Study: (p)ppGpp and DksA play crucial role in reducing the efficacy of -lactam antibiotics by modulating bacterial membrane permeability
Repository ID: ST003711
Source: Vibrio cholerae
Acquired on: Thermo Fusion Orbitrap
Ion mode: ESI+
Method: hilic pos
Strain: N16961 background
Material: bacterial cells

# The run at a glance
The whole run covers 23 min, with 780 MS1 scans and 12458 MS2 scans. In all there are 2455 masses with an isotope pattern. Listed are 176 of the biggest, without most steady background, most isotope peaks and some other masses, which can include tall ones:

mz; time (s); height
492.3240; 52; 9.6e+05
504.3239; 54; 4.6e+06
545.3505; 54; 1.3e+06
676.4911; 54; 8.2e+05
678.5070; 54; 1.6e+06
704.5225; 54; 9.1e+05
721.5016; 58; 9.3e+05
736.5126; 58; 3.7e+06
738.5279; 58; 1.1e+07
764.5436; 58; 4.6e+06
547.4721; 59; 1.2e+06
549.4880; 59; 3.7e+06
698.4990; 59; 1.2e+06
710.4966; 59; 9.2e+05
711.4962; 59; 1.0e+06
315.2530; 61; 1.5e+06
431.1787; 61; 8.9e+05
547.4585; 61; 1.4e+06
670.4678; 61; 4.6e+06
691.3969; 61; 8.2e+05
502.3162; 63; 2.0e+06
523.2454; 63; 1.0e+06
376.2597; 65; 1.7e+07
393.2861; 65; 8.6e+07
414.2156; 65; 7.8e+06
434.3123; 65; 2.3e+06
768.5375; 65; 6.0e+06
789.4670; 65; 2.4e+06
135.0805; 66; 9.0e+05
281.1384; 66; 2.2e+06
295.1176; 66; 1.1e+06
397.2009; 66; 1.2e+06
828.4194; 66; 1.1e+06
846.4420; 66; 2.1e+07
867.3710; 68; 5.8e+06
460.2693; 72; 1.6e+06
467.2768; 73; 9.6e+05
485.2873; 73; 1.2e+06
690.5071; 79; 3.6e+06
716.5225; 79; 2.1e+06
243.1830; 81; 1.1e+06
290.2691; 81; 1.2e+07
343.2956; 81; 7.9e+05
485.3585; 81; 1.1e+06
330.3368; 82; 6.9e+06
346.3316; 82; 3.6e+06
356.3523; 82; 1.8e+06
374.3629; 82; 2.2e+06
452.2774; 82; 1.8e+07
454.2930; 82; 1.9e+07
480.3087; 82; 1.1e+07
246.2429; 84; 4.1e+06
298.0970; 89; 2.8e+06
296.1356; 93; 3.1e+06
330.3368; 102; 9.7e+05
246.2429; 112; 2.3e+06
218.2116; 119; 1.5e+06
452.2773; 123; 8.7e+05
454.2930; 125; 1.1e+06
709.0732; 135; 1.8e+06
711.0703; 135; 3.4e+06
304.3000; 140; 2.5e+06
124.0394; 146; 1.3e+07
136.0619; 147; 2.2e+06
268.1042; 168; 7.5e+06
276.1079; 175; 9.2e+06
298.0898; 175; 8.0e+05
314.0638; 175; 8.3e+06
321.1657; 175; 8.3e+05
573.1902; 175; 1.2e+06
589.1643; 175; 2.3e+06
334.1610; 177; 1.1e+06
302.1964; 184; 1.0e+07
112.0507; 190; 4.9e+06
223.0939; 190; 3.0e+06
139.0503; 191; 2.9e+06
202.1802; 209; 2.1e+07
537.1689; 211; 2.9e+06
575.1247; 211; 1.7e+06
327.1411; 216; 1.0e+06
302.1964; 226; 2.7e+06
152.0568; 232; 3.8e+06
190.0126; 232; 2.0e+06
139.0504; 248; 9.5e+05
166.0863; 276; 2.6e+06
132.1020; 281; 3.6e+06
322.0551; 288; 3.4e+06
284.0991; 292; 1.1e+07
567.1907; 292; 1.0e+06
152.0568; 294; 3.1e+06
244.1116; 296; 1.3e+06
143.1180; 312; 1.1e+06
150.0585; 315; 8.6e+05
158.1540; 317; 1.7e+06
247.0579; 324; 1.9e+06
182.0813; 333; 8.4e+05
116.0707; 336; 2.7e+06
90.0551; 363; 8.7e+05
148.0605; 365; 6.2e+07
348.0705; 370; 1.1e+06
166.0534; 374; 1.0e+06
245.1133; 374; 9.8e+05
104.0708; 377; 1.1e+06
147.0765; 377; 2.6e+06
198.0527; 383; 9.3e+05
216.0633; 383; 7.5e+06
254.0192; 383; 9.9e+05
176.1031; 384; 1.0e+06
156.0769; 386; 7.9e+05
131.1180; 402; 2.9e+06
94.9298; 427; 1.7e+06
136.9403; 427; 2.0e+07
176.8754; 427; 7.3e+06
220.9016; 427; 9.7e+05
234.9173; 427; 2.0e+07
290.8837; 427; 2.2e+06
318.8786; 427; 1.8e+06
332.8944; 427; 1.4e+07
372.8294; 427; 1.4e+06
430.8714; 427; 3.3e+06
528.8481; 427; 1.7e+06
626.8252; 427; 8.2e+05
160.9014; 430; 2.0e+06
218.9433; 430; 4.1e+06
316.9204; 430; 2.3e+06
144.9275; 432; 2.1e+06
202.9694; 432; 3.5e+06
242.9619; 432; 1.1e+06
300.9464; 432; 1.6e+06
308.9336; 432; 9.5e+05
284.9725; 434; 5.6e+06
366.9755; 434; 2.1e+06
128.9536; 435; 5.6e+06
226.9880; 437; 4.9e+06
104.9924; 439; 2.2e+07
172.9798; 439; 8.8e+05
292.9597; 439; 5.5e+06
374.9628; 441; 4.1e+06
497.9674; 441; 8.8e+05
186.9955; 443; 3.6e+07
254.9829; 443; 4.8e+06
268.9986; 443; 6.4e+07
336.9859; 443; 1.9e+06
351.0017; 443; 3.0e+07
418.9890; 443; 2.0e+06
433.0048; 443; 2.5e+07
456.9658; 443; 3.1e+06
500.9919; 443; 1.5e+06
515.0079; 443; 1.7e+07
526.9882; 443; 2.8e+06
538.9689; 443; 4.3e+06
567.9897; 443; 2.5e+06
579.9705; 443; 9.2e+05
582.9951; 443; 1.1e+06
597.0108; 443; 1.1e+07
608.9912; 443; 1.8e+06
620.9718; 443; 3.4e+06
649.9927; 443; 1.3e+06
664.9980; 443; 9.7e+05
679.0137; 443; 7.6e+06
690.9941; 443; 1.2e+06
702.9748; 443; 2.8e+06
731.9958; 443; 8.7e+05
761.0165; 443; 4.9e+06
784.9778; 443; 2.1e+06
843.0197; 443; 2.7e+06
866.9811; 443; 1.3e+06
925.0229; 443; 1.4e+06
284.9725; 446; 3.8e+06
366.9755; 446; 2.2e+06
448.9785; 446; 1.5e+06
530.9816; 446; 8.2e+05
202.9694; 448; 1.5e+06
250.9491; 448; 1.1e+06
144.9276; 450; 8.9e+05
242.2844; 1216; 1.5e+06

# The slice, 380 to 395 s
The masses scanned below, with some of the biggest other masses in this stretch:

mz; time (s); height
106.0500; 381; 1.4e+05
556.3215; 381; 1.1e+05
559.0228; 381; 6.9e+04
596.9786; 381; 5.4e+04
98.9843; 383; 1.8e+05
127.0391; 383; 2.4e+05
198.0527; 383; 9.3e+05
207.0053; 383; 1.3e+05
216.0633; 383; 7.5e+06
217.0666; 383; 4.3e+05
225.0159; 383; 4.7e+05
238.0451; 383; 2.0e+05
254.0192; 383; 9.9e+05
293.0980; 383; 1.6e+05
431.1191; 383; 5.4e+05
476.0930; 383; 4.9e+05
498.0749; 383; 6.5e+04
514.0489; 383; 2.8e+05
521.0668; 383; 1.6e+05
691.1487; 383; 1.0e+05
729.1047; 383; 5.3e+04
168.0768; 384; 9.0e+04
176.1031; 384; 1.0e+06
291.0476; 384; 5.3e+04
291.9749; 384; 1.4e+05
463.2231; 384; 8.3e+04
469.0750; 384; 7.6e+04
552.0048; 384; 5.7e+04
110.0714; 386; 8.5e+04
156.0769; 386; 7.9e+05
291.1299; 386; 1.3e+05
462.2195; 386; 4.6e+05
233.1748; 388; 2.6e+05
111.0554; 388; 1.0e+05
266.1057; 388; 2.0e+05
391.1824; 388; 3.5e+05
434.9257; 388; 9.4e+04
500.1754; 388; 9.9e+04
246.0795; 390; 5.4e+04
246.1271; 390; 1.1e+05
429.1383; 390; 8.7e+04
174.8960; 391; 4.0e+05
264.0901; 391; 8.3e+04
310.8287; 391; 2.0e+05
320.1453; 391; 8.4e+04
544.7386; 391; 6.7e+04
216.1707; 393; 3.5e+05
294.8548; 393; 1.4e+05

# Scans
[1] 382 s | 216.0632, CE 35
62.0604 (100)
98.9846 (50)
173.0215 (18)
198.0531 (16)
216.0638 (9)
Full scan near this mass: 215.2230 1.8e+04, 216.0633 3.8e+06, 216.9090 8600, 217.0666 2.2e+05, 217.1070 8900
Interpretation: Likely glycerol-3-phosphoethanolamine, NCCOP(=O)(O)OCC(O)CO (C5H14NO6P, [M+H]+). Estimated probability 0.87. Likely class: Glycerophospholipids.
Ranked candidates for C5H14NO6P [M+H]+:
- glycerol-3-phosphoethanolamine, NCCOP(=O)(O)OCC(O)CO (0.87)
- not listed (0.13)
Annotated peaks:
- 216.0638: C5H15NO6P+ precursor
- 198.0531: C5H13NO5P+ loss of H2O
- 173.0215: C3H10O6P+ loss of C2H5N
- 98.9846: H4O4P+
- 62.0604: C2H8NO+

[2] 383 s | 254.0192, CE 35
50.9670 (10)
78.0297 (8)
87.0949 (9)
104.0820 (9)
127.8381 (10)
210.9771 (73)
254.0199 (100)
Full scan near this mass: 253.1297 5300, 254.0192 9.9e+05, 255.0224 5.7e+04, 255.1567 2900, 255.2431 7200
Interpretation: Elutes with scan 1, and the two masses fit one molecule, C5H14NO6P, as [M+H]+ there and [M+K]+ here. Likely glycerol-3-phosphoethanolamine, NCCOP(=O)(O)OCC(O)CO (C5H14NO6P, [M+K]+). Estimated probability 0.81. Likely class: Glycerophospholipids. Another ion of the same compound would help confirm this.
Annotated peaks:
- 254.0199: C5H14KNO6P+ precursor
- 210.9771: C3H9KO6P+ loss of C2H5N

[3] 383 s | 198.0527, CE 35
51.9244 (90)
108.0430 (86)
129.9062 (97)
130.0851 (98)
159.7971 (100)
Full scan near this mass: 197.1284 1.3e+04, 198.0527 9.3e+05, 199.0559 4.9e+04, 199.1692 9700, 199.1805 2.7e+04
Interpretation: Elutes with scan 1, which has this ion among its fragments, so it may be a piece formed before the scan. Going by this scan only: Ion formula C5H13NO5P+; adduct and structure open. Another ion of the same compound would help confirm this. Some main peaks are unassigned, so the spectrum may be mixed.

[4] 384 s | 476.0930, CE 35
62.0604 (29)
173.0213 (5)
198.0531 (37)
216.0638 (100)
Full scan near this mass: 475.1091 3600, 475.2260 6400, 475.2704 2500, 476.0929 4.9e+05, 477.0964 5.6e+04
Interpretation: Tentative formulas, best first: C11H28NO15P2+, score 0.47.

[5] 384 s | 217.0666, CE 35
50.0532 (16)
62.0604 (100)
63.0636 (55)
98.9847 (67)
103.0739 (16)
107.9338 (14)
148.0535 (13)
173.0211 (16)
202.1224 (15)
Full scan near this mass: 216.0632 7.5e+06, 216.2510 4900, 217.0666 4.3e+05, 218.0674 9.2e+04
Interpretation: Likely glycerol-3-phosphoethanolamine, NCCOP(=O)(O)OCC(O)CO (C5H14NO6P, [M+H]+). Estimated probability 0.81. Likely class: Glycerophospholipids. The selected precursor is its M+1 isotope peak.

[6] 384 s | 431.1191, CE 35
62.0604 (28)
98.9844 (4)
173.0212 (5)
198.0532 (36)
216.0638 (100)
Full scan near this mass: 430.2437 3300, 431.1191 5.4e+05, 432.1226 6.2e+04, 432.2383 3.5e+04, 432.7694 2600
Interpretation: Elutes with scan 1, and the two masses fit one molecule, C5H14NO6P, as [M+H]+ there and [2M+H]+ here. So this ion is probably C10H29N2O12P2+.
Annotated peaks:
- 216.0638: C5H15NO6P+
- 198.0532: C5H13NO5P+
- 173.0212: C3H10O6P+
- 62.0604: C2H8NO+

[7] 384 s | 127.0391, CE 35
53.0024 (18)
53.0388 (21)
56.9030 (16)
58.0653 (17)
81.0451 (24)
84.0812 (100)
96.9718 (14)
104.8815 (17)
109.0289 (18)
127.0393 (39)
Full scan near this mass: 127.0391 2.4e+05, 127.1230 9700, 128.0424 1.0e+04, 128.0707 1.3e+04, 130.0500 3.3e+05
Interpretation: Losses from the precursor: H2O to 109.0289, C2H2O3 to 53.0388.

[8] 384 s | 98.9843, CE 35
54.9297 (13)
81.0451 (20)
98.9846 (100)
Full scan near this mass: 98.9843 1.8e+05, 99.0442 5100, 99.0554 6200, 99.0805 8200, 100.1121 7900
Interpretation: Comes out with scan 1, whose fragments include this mass, so it may be a piece formed before the scan. From this scan alone: Ion formula H4O4P+; adduct and structure open. May be an in-source fragment.

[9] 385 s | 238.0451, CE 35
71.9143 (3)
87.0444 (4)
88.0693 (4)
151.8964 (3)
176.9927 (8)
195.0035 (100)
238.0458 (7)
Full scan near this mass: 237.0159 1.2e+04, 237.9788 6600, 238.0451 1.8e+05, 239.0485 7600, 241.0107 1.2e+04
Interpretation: Appears at about the same time as scan 1, and the two masses fit one molecule, C5H14NO6P, as [M+H]+ there and [M+Na]+ here. Likely glycerol-3-phosphoethanolamine, NCCOP(=O)(O)OCC(O)CO (C5H14NO6P, [M+Na]+). Estimated probability 0.77. Likely class: Glycerophospholipids.
Ranked candidates for C5H14NO6P [M+Na]+:
- glycerol-3-phosphoethanolamine, NCCOP(=O)(O)OCC(O)CO (0.77)
- not listed (0.23)
Annotated peaks:
- 238.0458: C5H14NNaO6P+ precursor
- 195.0035: C3H9NaO6P+ loss of C2H5N
- 176.9927: C3H7NaO5P+ loss of C2H7NO
- 87.0444: C4H7O2+

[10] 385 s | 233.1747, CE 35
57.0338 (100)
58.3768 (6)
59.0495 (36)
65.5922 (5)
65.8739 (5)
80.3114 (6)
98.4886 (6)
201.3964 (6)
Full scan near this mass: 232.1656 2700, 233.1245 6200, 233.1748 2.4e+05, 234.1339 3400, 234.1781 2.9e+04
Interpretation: Ion formula C12H25O4+; adduct and structure open. Estimated probability 0.99.
Annotated peaks:
- 59.0495: C3H7O+
- 57.0338: C3H5O+

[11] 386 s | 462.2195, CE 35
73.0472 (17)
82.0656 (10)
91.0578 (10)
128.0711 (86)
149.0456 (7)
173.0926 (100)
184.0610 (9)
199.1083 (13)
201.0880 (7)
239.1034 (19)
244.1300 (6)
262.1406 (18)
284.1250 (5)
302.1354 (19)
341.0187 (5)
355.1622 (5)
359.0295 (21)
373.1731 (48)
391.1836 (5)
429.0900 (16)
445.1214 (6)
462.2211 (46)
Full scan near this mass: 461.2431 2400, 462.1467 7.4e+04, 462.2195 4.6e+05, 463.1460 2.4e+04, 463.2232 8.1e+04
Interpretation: Tentatively Ala-gamma-Glu-meso-Dap-Ala, CC(N)C(=O)NC(CCC(=O)NC(CCCC(N)C(=O)O)C(=O)NC(C)C(=O)O)C(=O)O or a related isomer (C18H31N5O9, [M+H]+). Estimated probability 0.68. Likely class: Carboxylic acids and derivatives.
Annotated peaks:
- 462.2211: C18H32N5O9+ precursor
- 391.1836: C15H27N4O8+ loss of C3H5NO
- 373.1731: C15H25N4O7+ loss of C3H7NO2
- 355.1622: C15H23N4O6+
- 302.1354: C12H20N3O6+
- 284.1250: C12H18N3O5+
- 262.1406: C10H20N3O5+
- 244.1300: C10H18N3O4+
- 239.1034: C11H15N2O4+
- 201.0880: C8H13N2O4+
- 199.1083: C9H15N2O3+
- 184.0610: C8H10NO4+
- 173.0926: C7H13N2O3+
- 128.0711: C6H10NO2+
- 82.0656: C5H8N+

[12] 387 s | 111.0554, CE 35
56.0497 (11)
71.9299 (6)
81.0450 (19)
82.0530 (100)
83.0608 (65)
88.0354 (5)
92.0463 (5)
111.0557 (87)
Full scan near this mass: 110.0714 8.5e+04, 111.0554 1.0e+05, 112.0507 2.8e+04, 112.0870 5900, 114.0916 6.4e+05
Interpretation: Likely Imidazole-4-acetaldehyde, O=CCc1c[nH]cn1 (C5H6N2O, [M+H]+). Estimated probability 0.82. Likely class: Azoles.
Ranked candidates for C5H6N2O [M+H]+:
- Imidazole-4-acetaldehyde, O=CCc1c[nH]cn1 (0.82)
- not listed (0.18)
Annotated peaks:
- 111.0557: C5H7N2O+ precursor
- 83.0608: C4H7N2+ loss of CO
- 81.0450: C4H5N2+ loss of CH2O
- 56.0497: C3H6N+ loss of C2HNO

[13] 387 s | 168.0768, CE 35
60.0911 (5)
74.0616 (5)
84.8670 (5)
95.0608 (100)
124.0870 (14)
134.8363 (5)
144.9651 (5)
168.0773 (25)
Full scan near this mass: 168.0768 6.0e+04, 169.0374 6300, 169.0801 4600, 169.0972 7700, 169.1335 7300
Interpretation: Tentatively Spinacine, O=C(O)C1Cc2[nH]cnc2CN1 (C7H9N3O2, [M+H]+). Estimated probability 0.53.
Ranked candidates for C7H9N3O2 [M+H]+:
- Spinacine, O=C(O)C1Cc2[nH]cnc2CN1 (0.53)
- O=C(O)C1NCCc2[nH]cnc21 (0.03)
- CNc1cc(C(=O)O)c(N)cn1 (in silico) (0.03)
- not listed (0.41)
Annotated peaks:
- 168.0773: C7H10N3O2+ precursor
- 124.0870: C6H10N3+ loss of CO2
- 95.0608: C5H7N2+ loss of C2H3NO2

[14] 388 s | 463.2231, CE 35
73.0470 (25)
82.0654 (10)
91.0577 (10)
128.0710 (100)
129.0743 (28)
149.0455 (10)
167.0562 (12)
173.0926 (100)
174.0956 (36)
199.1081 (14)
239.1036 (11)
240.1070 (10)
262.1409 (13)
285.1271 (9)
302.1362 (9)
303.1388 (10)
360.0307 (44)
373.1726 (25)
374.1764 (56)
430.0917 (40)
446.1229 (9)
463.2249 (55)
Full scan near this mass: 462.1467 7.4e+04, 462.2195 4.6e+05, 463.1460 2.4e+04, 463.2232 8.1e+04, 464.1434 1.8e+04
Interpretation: Tentatively Ala-gamma-Glu-meso-Dap-Ala, CC(N)C(=O)NC(CCC(=O)NC(CCCC(N)C(=O)O)C(=O)NC(C)C(=O)O)C(=O)O or a related isomer (C18H31N5O9, [M+H]+). Estimated probability 0.62. Likely class: Carboxylic acids and derivatives. The selected precursor is its M+1 isotope peak.

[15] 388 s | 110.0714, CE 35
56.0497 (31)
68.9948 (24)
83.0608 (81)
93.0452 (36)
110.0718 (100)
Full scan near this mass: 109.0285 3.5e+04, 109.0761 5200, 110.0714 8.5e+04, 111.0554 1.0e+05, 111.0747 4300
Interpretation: Likely formula C5H7N3 ([M+H]+, ion C5H8N3+). This scan alone may not settle the call. Estimated probability 0.85.
Ranked candidates for C5H7N3 [M+H]+:
- 2,3-Diaminopyridine, Nc1cccnc1N (0.47)
- 3,4-diaminopyridine, N=c1cc[nH]cc1N (0.04)
- not listed (0.49)
Annotated peaks:
- 110.0718: C5H8N3+ precursor
- 93.0452: C5H5N2+ loss of NH3
- 83.0608: C4H7N2+ loss of HCN
- 56.0497: C3H6N+ loss of C2H2N2

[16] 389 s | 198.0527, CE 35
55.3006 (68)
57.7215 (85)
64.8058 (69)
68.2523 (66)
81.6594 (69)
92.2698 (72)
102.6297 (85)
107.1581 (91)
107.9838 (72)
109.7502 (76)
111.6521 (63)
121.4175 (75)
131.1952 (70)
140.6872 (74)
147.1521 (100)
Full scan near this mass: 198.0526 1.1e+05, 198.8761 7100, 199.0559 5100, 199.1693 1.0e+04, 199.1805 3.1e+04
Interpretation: Comes out with scan 1, whose fragments include this mass, so it may be a piece formed before the scan. Going by this scan only: Tentative composition C5H13NO5P+. Another ion of the same compound would help confirm this. Some main peaks are unassigned, so the spectrum may be mixed.

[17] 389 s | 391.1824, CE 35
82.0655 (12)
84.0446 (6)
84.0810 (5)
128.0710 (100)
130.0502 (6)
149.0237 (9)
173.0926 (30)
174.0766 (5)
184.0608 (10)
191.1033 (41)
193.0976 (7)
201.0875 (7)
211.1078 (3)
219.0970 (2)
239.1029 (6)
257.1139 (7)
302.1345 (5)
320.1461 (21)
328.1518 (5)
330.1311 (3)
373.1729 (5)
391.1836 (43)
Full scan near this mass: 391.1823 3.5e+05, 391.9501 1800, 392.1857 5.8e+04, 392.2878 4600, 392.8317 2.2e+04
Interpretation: Tentatively alanyl-gamma-glutamyl-meso-diaminopimelic acid, CC(N)C(=O)NC(CCC(=O)NC(CCCC(N)C(=O)O)C(=O)O)C(=O)O or a related isomer (C15H26N4O8, [M+H]+). Estimated probability 0.63.
Annotated peaks:
- 391.1836: C15H27N4O8+ precursor
- 373.1729: C15H25N4O7+ loss of H2O
- 328.1518: C14H22N3O6+ loss of CH5NO2
- 320.1461: C12H22N3O7+ loss of C3H5NO
- 257.1139: C11H17N2O5+
- 239.1029: C11H15N2O4+
- 201.0875: C8H13N2O4+
- 193.0976: C10H13N2O2+
- 191.1033: C7H15N2O4+
- 184.0608: C8H10NO4+
- 174.0766: C7H12NO4+
- 173.0926: C7H13N2O3+
- 149.0237: C8H5O3+
- 130.0502: C5H8NO3+
- 128.0710: C6H10NO2+
- 84.0810: C5H10N+
- 84.0446: C4H6NO+
- 82.0655: C5H8N+

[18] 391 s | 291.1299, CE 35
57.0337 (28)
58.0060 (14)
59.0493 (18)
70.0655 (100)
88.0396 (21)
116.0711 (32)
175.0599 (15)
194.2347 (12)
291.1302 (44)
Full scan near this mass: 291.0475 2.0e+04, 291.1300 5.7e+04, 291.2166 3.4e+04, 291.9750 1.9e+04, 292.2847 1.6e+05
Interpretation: Tentatively Argininosuccinic acid, N=C(NCCCC(N)C(=O)O)NC(CC(=O)O)C(=O)O or a related isomer (C10H18N4O6, [M+H]+). Estimated probability 0.62. The spectrum may be mixed.
Ranked candidates for C10H18N4O6 [M+H]+:
- Argininosuccinic acid, N=C(NCCCC(N)C(=O)O)NC(CC(=O)O)C(=O)O (0.45)
- not listed (0.55)
Annotated peaks:
- 291.1302: C10H19N4O6+ precursor
- 116.0711: C5H10NO2+
- 88.0396: C3H6NO2+
- 70.0655: C4H8N+
- 59.0493: C3H7O+
- 57.0337: C3H5O+

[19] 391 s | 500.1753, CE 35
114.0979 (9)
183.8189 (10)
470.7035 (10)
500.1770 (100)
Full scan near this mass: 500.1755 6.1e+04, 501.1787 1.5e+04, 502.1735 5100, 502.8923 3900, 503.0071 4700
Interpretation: Comes out with scan 11, and together they fit one molecule, C18H31N5O9, as [M+H]+ there and [M+K]+ here. That would make the ion C18H31KN5O9+.

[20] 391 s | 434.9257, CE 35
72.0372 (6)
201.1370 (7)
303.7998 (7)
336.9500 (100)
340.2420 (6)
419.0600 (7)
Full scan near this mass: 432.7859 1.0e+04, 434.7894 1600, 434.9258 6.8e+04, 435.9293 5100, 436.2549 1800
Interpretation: Reads as inorganic or metal-containing ion. This scan alone may not settle the call. Estimated probability 0.78.

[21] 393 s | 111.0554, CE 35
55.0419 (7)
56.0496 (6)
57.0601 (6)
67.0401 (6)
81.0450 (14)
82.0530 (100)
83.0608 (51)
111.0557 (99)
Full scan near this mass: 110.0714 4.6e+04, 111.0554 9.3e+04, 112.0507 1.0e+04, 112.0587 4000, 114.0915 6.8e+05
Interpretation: Likely Imidazole-4-acetaldehyde, O=CCc1c[nH]cn1 (C5H6N2O, [M+H]+). Estimated probability 0.82. Likely class: Azoles.
Ranked candidates for C5H6N2O [M+H]+:
- Imidazole-4-acetaldehyde, O=CCc1c[nH]cn1 (0.82)
- not listed (0.18)
Annotated peaks:
- 111.0557: C5H7N2O+ precursor
- 83.0608: C4H7N2+ loss of CO
- 81.0450: C4H5N2+ loss of CH2O
- 56.0496: C3H6N+ loss of C2HNO

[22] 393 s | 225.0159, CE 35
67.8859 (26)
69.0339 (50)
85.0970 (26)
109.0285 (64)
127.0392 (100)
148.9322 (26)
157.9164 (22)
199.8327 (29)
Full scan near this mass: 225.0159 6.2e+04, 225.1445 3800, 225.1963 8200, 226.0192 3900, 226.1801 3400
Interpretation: Tentative composition C6H10O7P+. Estimated probability 0.73.
Ranked candidates:
- O=C1C=CC(C(O)COP(=O)(O)O)O1 as [M+H]+ (0.20)
- O=C1C(CO)=CC(O)C1OP(=O)(O)O as [M+H]+ (0.08)
- Glucose 6-phosphate, O=CC(O)C(O)C(O)C(O)COP(=O)(O)O as [M+H-2H2O]+ (0.06)
- not listed (0.66)
Annotated peaks:
- 127.0392: C6H7O3+ loss of H3PO4
- 109.0285: C6H5O2+
- 69.0339: C4H5O+

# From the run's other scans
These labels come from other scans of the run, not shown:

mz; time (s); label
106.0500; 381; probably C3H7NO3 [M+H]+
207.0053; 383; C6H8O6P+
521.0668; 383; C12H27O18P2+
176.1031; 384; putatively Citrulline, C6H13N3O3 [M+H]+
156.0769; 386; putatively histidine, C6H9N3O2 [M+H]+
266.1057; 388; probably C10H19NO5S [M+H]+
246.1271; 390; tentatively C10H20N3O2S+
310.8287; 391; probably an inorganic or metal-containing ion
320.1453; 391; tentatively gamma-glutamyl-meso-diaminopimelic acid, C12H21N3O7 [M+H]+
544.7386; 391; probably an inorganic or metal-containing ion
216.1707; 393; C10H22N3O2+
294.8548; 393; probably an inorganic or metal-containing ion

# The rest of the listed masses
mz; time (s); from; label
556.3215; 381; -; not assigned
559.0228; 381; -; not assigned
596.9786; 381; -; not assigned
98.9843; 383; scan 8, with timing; H4O4P+, probably an in-source fragment of the molecule that gives 216.0633 (likely glycerol-3-phosphoethanolamine)
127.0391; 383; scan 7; not assigned
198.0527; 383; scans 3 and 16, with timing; C5H13NO5P+, probably an in-source fragment of the molecule that gives 216.0633 (likely glycerol-3-phosphoethanolamine)
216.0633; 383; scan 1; likely glycerol-3-phosphoethanolamine, C5H14NO6P [M+H]+
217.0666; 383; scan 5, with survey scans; probably an isotope peak of 216.0633
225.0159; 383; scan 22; tentatively C6H10O7P+
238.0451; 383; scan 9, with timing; probably [M+Na]+ of the molecule that gives 216.0633 (likely glycerol-3-phosphoethanolamine)
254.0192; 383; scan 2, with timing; probably [M+K]+ of the molecule that gives 216.0633 (likely glycerol-3-phosphoethanolamine)
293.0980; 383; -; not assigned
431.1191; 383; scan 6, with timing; probably [2M+H]+ of the molecule that gives 216.0633 (likely glycerol-3-phosphoethanolamine)
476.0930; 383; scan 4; not assigned
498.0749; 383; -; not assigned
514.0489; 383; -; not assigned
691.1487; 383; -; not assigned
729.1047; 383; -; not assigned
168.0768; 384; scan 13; tentatively Spinacine, C7H9N3O2 [M+H]+
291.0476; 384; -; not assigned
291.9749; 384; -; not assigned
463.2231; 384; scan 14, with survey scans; probably an isotope peak of 462.2195
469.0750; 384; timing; probably [2M+K]+ of the molecule that gives 216.0633 (likely glycerol-3-phosphoethanolamine)
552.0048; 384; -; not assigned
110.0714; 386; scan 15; probably C5H7N3 [M+H]+
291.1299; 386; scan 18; tentatively Argininosuccinic acid or an isomer, C10H18N4O6 [M+H]+ (the spectrum may be mixed)
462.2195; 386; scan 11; tentatively Ala-gamma-Glu-meso-Dap-Ala or an isomer, C18H31N5O9 [M+H]+
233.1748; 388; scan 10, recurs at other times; C12H25O4+ (perhaps background, or a peak's tail)
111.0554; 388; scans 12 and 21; likely Imidazole-4-acetaldehyde, C5H6N2O [M+H]+
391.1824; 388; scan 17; tentatively alanyl-gamma-glutamyl-meso-diaminopimelic acid or an isomer, C15H26N4O8 [M+H]+
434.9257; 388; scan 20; probably an inorganic or metal-containing ion
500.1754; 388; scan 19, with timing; probably [M+K]+ of the molecule that gives 462.2195 (tentatively Ala-gamma-Glu-meso-Dap-Ala or an isomer)
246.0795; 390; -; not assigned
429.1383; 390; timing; probably [M+K]+ of the molecule that gives 391.1824 (C15H26N4O8)
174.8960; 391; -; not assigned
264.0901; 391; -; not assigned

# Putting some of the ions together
- At 383 s, 7 masses probably come from one molecule, likely glycerol-3-phosphoethanolamine (C5H14NO6P): 216.0633 [M+H]+, 238.0451 [M+Na]+, 254.0192 [M+K]+, 431.1191 [2M+H]+, 469.0750 [2M+K]+, 98.9843 fragment and 198.0527 fragment.
- At 386 s, 2 masses probably come from one molecule, tentatively Ala-gamma-Glu-meso-Dap-Ala or an isomer (C18H31N5O9): 462.2195 [M+H]+ and 500.1754 [M+K]+.
- At 388 s, 2 masses probably come from one molecule, tentatively alanyl-gamma-glutamyl-meso-diaminopimelic acid or an isomer (C15H26N4O8): 391.1824 [M+H]+ and 429.1383 [M+K]+.